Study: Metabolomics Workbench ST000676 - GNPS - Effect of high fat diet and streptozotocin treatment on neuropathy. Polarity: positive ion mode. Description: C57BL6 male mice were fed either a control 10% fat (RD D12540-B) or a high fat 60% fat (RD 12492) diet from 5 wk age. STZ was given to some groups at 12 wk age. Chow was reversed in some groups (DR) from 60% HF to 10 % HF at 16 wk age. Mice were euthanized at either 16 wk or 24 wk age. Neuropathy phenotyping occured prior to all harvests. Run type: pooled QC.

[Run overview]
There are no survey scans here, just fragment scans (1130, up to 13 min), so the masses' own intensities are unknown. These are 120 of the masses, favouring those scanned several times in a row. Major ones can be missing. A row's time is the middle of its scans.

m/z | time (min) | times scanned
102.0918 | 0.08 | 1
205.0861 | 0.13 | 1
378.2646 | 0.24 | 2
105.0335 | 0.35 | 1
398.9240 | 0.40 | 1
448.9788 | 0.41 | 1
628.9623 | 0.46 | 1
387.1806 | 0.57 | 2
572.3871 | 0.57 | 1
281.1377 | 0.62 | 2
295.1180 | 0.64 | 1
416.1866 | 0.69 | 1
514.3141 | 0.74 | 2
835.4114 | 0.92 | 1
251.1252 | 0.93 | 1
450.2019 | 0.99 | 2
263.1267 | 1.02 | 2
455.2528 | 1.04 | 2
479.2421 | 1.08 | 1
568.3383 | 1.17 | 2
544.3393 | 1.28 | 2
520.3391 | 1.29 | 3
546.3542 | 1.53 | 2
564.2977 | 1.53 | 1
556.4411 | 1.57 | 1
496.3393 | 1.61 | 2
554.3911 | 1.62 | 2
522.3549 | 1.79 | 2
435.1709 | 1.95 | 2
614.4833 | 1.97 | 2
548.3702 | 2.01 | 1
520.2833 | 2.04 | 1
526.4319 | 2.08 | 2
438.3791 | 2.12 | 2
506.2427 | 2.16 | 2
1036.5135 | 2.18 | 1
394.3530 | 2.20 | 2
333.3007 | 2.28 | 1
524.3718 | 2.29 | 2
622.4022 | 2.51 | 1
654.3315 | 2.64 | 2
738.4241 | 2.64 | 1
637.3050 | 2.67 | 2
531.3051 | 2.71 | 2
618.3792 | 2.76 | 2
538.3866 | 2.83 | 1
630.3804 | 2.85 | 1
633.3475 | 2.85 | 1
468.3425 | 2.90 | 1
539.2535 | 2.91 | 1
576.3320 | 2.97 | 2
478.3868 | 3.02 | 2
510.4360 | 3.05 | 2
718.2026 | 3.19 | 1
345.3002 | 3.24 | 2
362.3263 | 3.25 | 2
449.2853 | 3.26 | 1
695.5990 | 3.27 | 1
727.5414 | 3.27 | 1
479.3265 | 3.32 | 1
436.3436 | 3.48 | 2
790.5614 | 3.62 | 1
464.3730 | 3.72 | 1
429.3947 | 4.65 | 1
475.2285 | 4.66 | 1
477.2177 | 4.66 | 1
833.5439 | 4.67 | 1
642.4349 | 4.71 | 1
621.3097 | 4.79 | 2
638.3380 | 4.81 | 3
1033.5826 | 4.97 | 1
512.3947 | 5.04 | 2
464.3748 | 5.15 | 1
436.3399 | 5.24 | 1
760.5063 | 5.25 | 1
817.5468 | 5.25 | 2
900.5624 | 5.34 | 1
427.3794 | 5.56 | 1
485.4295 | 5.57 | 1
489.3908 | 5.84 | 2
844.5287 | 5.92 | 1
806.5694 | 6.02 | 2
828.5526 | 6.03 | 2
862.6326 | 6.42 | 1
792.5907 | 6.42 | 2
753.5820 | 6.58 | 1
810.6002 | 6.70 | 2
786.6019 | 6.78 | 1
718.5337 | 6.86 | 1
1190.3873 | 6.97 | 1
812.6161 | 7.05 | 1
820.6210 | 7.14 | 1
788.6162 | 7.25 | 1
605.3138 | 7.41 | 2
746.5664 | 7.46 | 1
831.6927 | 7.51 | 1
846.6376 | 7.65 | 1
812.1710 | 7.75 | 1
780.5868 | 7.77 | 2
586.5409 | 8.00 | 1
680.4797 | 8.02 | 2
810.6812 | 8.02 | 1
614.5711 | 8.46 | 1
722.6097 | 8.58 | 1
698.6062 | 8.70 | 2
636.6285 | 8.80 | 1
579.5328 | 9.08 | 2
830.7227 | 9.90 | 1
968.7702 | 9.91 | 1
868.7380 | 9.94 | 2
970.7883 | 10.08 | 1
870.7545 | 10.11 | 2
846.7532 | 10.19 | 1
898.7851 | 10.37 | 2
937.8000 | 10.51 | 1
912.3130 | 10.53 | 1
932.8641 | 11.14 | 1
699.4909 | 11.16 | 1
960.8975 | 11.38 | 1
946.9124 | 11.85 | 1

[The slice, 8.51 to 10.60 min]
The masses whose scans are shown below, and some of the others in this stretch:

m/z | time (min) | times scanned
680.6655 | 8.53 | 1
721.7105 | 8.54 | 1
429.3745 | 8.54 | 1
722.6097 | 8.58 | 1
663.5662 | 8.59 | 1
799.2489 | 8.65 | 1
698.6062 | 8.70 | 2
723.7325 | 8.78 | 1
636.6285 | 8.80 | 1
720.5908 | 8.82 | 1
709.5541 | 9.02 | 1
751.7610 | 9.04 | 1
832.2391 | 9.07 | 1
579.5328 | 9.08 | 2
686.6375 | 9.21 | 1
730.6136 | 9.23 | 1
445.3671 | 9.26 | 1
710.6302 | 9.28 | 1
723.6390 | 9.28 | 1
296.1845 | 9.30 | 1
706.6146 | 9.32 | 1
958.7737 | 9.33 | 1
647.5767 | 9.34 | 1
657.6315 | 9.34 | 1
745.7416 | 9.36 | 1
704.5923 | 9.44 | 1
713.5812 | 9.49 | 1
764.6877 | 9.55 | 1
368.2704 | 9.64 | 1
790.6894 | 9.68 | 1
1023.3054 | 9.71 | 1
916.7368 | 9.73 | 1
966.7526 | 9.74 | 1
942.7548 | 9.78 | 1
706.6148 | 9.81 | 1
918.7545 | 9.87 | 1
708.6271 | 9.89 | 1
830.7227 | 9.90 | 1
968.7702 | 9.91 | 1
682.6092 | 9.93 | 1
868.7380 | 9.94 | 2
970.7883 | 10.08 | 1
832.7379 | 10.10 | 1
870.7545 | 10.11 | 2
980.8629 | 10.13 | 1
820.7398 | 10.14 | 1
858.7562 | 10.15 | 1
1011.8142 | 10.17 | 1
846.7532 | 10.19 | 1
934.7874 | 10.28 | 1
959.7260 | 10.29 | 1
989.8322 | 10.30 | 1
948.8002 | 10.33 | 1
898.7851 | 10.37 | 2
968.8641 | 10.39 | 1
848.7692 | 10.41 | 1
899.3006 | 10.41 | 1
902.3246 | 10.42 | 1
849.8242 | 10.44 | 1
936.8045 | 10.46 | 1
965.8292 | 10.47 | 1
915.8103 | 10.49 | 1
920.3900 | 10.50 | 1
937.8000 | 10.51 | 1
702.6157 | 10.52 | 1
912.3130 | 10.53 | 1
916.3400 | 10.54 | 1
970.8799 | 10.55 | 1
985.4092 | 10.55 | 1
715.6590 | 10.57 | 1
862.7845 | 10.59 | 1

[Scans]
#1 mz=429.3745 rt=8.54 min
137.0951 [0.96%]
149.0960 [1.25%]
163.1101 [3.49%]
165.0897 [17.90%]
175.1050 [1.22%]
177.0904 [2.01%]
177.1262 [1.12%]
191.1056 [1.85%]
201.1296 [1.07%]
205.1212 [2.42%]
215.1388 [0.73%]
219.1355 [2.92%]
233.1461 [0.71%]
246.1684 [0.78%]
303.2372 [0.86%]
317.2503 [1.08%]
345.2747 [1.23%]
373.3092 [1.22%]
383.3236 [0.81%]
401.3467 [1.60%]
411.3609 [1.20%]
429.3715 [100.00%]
Assigned product ions: 205.1212 C13H17O2+, 177.0904 C11H13O2+, 165.0897 C10H13O2+. Ion formula probably C29H49O2+.

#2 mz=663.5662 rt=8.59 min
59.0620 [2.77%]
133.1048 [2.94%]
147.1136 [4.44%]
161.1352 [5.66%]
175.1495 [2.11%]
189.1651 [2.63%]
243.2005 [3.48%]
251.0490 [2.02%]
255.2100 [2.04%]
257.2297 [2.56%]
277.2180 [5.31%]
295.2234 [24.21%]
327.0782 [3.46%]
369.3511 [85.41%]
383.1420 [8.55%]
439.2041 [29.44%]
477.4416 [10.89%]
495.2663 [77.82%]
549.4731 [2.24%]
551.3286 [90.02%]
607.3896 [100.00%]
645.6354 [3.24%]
Ion formula probably C45H75O3+. This scan alone may not settle the call.

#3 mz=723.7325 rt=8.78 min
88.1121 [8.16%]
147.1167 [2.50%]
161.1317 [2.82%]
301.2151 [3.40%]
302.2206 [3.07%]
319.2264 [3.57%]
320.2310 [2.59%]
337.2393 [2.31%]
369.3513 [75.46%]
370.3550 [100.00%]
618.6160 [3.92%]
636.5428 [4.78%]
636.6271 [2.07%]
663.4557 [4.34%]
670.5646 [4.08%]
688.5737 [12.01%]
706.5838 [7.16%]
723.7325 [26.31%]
Fragments with one fitting formula: 88.1121 C5H14N+. Formula candidates: C46H95N2O3+ 0.32.

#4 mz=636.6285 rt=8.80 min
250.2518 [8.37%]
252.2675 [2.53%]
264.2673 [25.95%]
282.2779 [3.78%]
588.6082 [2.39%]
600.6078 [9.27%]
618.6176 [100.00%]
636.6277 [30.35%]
Precursor loses H2O to 618.6176. Assigned ions: 618.6176 C41H80NO2+, 600.6078 C41H78NO+, 264.2673 C18H34N+. Tentatively the lipid Cer 41:1;O2 (C41H81NO3, [M+H]+).

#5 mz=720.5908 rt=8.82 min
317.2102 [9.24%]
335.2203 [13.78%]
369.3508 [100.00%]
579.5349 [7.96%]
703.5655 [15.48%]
Precursor loses NH3 to 703.5655. Fragment formulas: 703.5655 C47H75O4+, 579.5349 C37H71O4+, 369.3508 C27H45+, 335.2203 C20H31O4+, 317.2102 C20H29O3+. Tentatively CCCCCC(O)C=CC1C(=O)C=CC1CC=CCCCC(=O)OC1CCC2(C)C(=CCC3C2CCC2(C)C(C(C)CCCC(C)C)CCC32)C1 (C47H74O4, [M+NH4]+).
Candidates for C47H74O4 [M+NH4]+, with the chance of each:
- CCCCCC(O)C=CC1C(=O)C=CC1CC=CCCCC(=O)OC1CCC2(C)C(=CCC3C2CCC2(C)C(C(C)CCCC(C)C)CCC32)C1 (62%)
- other (38%)

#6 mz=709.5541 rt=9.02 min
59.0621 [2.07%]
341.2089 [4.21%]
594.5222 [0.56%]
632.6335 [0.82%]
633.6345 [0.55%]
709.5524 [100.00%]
Probably CE 20:5;O, C47H74O3, as [M+Na]+. This ion alone may not settle the call.

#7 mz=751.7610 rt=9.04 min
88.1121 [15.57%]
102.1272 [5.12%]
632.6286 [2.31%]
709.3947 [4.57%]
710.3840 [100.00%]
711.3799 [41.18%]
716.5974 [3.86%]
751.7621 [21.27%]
Fragments with one fitting formula: 102.1272 C6H16N+, 88.1121 C5H14N+.

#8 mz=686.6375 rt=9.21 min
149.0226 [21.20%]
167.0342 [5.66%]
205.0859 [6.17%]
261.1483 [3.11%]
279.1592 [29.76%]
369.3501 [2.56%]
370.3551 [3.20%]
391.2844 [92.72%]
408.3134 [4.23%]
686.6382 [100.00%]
Composition C43H85NNaO3+; not identified further. This ion alone may not settle the call.

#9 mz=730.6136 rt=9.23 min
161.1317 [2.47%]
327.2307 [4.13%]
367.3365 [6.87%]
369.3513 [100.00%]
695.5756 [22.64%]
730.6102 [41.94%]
Precursor loses H2O + NH3 to 695.5756. Fragments: 695.5756 C49H75O2+, 369.3513 C27H45+, 367.3365 C27H43+. Probably CE 22:6;O, C49H76O3, as [M+NH4]+.

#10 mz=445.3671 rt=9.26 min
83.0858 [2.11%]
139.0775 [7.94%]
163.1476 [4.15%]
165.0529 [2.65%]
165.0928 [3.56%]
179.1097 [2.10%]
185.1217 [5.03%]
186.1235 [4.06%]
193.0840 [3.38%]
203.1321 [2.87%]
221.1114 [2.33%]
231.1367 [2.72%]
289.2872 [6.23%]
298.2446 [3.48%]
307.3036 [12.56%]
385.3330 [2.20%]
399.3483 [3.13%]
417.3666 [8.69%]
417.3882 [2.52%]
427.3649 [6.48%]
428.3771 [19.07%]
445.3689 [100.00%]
Fragments with one fitting formula: 163.1476 C12H19+, 83.0858 C6H11+.

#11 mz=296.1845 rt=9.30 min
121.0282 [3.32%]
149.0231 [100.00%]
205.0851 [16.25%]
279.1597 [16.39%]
Fragment formulas: 279.1597 C16H23O4+, 149.0231 C8H5O3+. [M+NH4]+ of C16H22O4; probably Dibutyl phthalate, CCCCOC(=O)c1ccccc1C(=O)OCCCC or a near isomer. Class: Benzene and substituted derivatives.
Candidates for C16H22O4 [M+NH4]+, with the chance of each:
- Dibutyl phthalate, CCCCOC(=O)c1ccccc1C(=O)OCCCC (45%)
- Diisobutyl phthalate, CC(C)COC(=O)c1ccccc1C(=O)OCC(C)C (3%)
- other (52%)

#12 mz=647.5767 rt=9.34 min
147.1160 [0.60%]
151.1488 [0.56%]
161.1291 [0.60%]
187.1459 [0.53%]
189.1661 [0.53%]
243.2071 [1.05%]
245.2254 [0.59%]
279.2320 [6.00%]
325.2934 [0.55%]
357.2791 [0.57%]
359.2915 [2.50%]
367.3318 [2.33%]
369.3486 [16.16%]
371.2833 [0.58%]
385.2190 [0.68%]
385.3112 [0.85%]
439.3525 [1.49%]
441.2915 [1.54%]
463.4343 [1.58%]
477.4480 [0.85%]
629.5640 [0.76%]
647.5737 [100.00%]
Peaks explained: 369.3486 C27H45+, 359.2915 C24H39O2+, 279.2320 C18H31O2+. Tentatively the lipid CE 18:3 (C45H74O2, [M+H]+).

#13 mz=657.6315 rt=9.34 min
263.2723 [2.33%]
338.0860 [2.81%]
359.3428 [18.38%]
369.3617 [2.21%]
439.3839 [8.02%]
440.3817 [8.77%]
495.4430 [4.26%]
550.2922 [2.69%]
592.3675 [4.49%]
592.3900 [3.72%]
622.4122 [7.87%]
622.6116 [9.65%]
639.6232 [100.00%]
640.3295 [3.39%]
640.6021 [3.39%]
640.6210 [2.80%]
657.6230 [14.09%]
Precursor loses H2O to 639.6232. Formula candidates: C41H86O3P+ 0.11.

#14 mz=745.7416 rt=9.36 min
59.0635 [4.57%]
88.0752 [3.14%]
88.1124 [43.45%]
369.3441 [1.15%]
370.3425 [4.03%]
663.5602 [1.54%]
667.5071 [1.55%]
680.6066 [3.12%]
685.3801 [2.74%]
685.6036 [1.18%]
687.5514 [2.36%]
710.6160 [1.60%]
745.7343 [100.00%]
Fragments with one fitting formula: 88.1124 C5H14N+, 88.0752 C4H10NO+.

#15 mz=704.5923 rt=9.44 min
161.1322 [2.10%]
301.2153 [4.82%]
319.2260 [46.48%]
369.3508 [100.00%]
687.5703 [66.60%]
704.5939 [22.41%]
Assigned product ions: 687.5703 C47H75O3+, 369.3508 C27H45+, 319.2260 C20H31O3+, 301.2153 C20H29O2+. Probably CE 20:5;O, C47H74O3, as [M+NH4]+.

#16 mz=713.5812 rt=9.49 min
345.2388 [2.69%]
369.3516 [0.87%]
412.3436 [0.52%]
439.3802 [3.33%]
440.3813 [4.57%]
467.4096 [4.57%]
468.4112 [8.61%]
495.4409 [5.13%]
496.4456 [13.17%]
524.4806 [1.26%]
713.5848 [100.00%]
Ion formula probably C47H78NaO3+. This ion alone may not settle the call.

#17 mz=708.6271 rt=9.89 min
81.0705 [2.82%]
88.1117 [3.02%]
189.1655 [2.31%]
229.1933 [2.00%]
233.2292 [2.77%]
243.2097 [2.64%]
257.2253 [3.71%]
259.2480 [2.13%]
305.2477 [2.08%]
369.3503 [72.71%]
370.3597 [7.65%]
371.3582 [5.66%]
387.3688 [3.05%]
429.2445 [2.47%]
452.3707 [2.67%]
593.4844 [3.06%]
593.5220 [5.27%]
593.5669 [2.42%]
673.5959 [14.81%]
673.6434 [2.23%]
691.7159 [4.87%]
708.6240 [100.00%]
Assigned product ions: 369.3503 C27H45+, 257.2253 C19H29+. C47H82NO3+; most likely C47H78O3 as [M+NH4]+. No structure assigned.

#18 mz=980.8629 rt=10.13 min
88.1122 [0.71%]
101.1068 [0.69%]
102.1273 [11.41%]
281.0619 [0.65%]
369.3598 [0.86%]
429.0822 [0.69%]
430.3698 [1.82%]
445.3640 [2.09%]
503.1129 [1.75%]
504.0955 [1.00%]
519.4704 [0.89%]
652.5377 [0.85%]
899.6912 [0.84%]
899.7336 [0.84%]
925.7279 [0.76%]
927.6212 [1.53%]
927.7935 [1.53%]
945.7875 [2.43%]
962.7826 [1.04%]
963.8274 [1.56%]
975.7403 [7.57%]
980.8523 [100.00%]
Peaks explained: 445.3640 C29H49O3+, 430.3698 C28H48NO2+. Ion formula probably C63H114NO6+.

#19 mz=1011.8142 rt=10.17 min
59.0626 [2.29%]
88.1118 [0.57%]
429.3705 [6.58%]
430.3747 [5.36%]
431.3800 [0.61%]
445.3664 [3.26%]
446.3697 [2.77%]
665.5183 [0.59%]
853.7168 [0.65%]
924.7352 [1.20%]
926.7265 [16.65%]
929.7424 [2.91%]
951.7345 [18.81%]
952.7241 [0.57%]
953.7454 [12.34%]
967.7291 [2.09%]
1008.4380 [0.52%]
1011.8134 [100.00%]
Ion formula probably C65H107N2O6+. This ion alone may not settle the call.

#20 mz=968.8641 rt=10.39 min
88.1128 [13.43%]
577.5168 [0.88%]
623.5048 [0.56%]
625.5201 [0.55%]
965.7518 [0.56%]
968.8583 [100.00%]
Ion formula probably C62H114NO6+. This scan alone may not settle the call.

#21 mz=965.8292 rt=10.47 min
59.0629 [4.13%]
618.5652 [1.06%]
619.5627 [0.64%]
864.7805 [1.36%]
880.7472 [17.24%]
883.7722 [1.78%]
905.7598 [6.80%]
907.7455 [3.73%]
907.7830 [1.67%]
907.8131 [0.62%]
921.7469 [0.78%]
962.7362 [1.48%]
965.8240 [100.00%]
Ion formula probably C61H109N2O6+. This ion alone may not settle the call.

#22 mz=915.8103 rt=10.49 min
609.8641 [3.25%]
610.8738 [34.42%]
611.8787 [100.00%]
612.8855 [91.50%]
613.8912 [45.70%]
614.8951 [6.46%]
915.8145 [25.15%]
Ion formula probably C57H107N2O6+. This ion alone may not settle the call. Some main peaks are unassigned, so the spectrum may be mixed.

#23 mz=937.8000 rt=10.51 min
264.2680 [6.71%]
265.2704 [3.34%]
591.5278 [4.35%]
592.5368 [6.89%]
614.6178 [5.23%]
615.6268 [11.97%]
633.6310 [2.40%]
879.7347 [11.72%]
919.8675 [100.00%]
Ion formula probably C60H106NO6+. What was isolated is the M+1 isotope of that ion.

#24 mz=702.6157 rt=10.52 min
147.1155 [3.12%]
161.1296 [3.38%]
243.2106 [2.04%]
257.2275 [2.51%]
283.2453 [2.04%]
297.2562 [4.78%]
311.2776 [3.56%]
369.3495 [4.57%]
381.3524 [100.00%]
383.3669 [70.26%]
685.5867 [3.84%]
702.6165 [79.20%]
Peaks explained: 383.3669 C28H47+, 381.3524 C28H45+, 369.3495 C27H45+, 297.2562 C22H33+. [M+NH4]+ of C48H76O2; a weak lead is SE 28:1/20:5, CCC=CCC=CCC=CCC=CCC=CCCCC(=O)OC1CCC2(C)C(=CCC3C2CCC2(C)C(C(C)CCC(C)C(C)C)CCC32)C1 or something close to it.

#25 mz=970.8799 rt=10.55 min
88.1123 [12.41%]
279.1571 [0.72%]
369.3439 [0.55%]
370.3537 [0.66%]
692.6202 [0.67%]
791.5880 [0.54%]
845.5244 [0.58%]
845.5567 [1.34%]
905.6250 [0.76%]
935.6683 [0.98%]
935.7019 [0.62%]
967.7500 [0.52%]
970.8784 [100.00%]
Fragment formulas: 692.6202 C43H82NO5+, 279.1571 C16H23O4+. Ion formula probably C62H116NO6+.

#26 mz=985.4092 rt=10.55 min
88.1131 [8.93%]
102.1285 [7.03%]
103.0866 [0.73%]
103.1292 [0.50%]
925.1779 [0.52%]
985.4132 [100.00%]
Fragments with one fitting formula: 103.0866 C4H11N2O+, 102.1285 C6H16N+.

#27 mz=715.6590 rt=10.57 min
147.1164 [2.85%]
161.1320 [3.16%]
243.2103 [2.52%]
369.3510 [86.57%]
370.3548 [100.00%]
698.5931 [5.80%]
Formula candidates: C42H87N2O6+ 0.11.

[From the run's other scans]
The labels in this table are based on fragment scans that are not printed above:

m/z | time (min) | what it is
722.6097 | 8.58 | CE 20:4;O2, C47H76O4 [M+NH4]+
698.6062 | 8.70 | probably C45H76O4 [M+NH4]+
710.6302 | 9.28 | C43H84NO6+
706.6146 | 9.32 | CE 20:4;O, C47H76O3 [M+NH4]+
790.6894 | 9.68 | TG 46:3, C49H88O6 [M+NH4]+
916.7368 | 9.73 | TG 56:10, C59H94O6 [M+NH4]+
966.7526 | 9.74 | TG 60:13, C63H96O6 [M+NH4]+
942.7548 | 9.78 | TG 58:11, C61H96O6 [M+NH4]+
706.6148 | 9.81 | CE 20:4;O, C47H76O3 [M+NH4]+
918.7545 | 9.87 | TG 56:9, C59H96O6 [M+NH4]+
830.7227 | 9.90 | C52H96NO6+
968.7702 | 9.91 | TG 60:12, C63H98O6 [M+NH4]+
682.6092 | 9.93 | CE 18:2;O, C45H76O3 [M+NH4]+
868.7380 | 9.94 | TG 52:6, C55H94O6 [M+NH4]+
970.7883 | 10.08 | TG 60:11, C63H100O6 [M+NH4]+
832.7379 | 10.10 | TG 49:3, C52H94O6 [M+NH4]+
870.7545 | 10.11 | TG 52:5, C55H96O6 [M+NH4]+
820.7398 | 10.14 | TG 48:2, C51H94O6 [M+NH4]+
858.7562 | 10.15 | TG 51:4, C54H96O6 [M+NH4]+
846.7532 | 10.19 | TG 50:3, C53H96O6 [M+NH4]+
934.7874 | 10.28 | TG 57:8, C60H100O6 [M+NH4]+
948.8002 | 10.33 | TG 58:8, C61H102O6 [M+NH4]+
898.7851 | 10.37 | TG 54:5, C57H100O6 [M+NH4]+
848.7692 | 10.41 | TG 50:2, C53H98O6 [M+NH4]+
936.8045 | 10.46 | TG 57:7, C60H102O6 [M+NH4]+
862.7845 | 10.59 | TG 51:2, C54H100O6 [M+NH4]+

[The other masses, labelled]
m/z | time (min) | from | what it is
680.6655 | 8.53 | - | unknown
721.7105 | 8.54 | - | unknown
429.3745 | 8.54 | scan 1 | tentatively C29H49O2+
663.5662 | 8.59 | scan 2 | tentatively C45H75O3+
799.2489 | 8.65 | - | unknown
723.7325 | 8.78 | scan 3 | unknown
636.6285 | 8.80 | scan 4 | tentatively Cer 41:1;O2, C41H81NO3 [M+H]+
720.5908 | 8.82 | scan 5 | tentatively CCCCCC(O)C=CC1C(=O)C=CC1CC=CCCCC(=O)OC1CCC2(C)C(=CCC3C2CCC2(C)C(C(C)CCCC(C)C)CCC32)C1, C47H74O4 [M+NH4]+
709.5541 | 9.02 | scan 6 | likely CE 20:5;O, C47H74O3 [M+Na]+
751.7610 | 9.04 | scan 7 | unknown
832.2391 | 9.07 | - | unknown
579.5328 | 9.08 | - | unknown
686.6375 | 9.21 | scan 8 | probably C43H85NNaO3+
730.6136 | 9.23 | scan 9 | likely CE 22:6;O, C49H76O3 [M+NH4]+
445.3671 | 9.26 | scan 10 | unknown
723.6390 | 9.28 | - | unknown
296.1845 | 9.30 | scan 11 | likely Dibutyl phthalate or an isomer, C16H22O4 [M+NH4]+, usually a lab contaminant
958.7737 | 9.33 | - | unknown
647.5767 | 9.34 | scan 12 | tentatively CE 18:3, C45H74O2 [M+H]+
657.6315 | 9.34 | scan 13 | unknown
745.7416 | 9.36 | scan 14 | unknown
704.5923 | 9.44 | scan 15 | likely CE 20:5;O, C47H74O3 [M+NH4]+
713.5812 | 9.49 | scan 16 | tentatively C47H78NaO3+
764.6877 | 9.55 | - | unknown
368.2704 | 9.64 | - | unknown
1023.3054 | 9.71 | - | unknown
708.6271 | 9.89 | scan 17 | probably C47H78O3 [M+NH4]+
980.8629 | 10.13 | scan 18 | tentatively C63H114NO6+
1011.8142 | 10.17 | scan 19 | tentatively C65H107N2O6+
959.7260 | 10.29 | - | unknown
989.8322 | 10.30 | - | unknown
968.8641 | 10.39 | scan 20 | tentatively C62H114NO6+
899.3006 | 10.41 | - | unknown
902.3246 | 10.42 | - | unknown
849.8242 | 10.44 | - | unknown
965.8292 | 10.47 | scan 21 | tentatively C61H109N2O6+
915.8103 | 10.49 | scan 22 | tentatively C57H107N2O6+ (the spectrum may be mixed)
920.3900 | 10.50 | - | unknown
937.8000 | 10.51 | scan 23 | perhaps an isotope peak of C60H106NO6+
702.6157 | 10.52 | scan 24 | tentatively SE 28:1/20:5 or an isomer, C48H76O2 [M+NH4]+
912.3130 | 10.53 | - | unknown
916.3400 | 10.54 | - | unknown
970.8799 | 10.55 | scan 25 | tentatively C62H116NO6+
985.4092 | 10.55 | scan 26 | unknown
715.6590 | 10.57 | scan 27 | unknown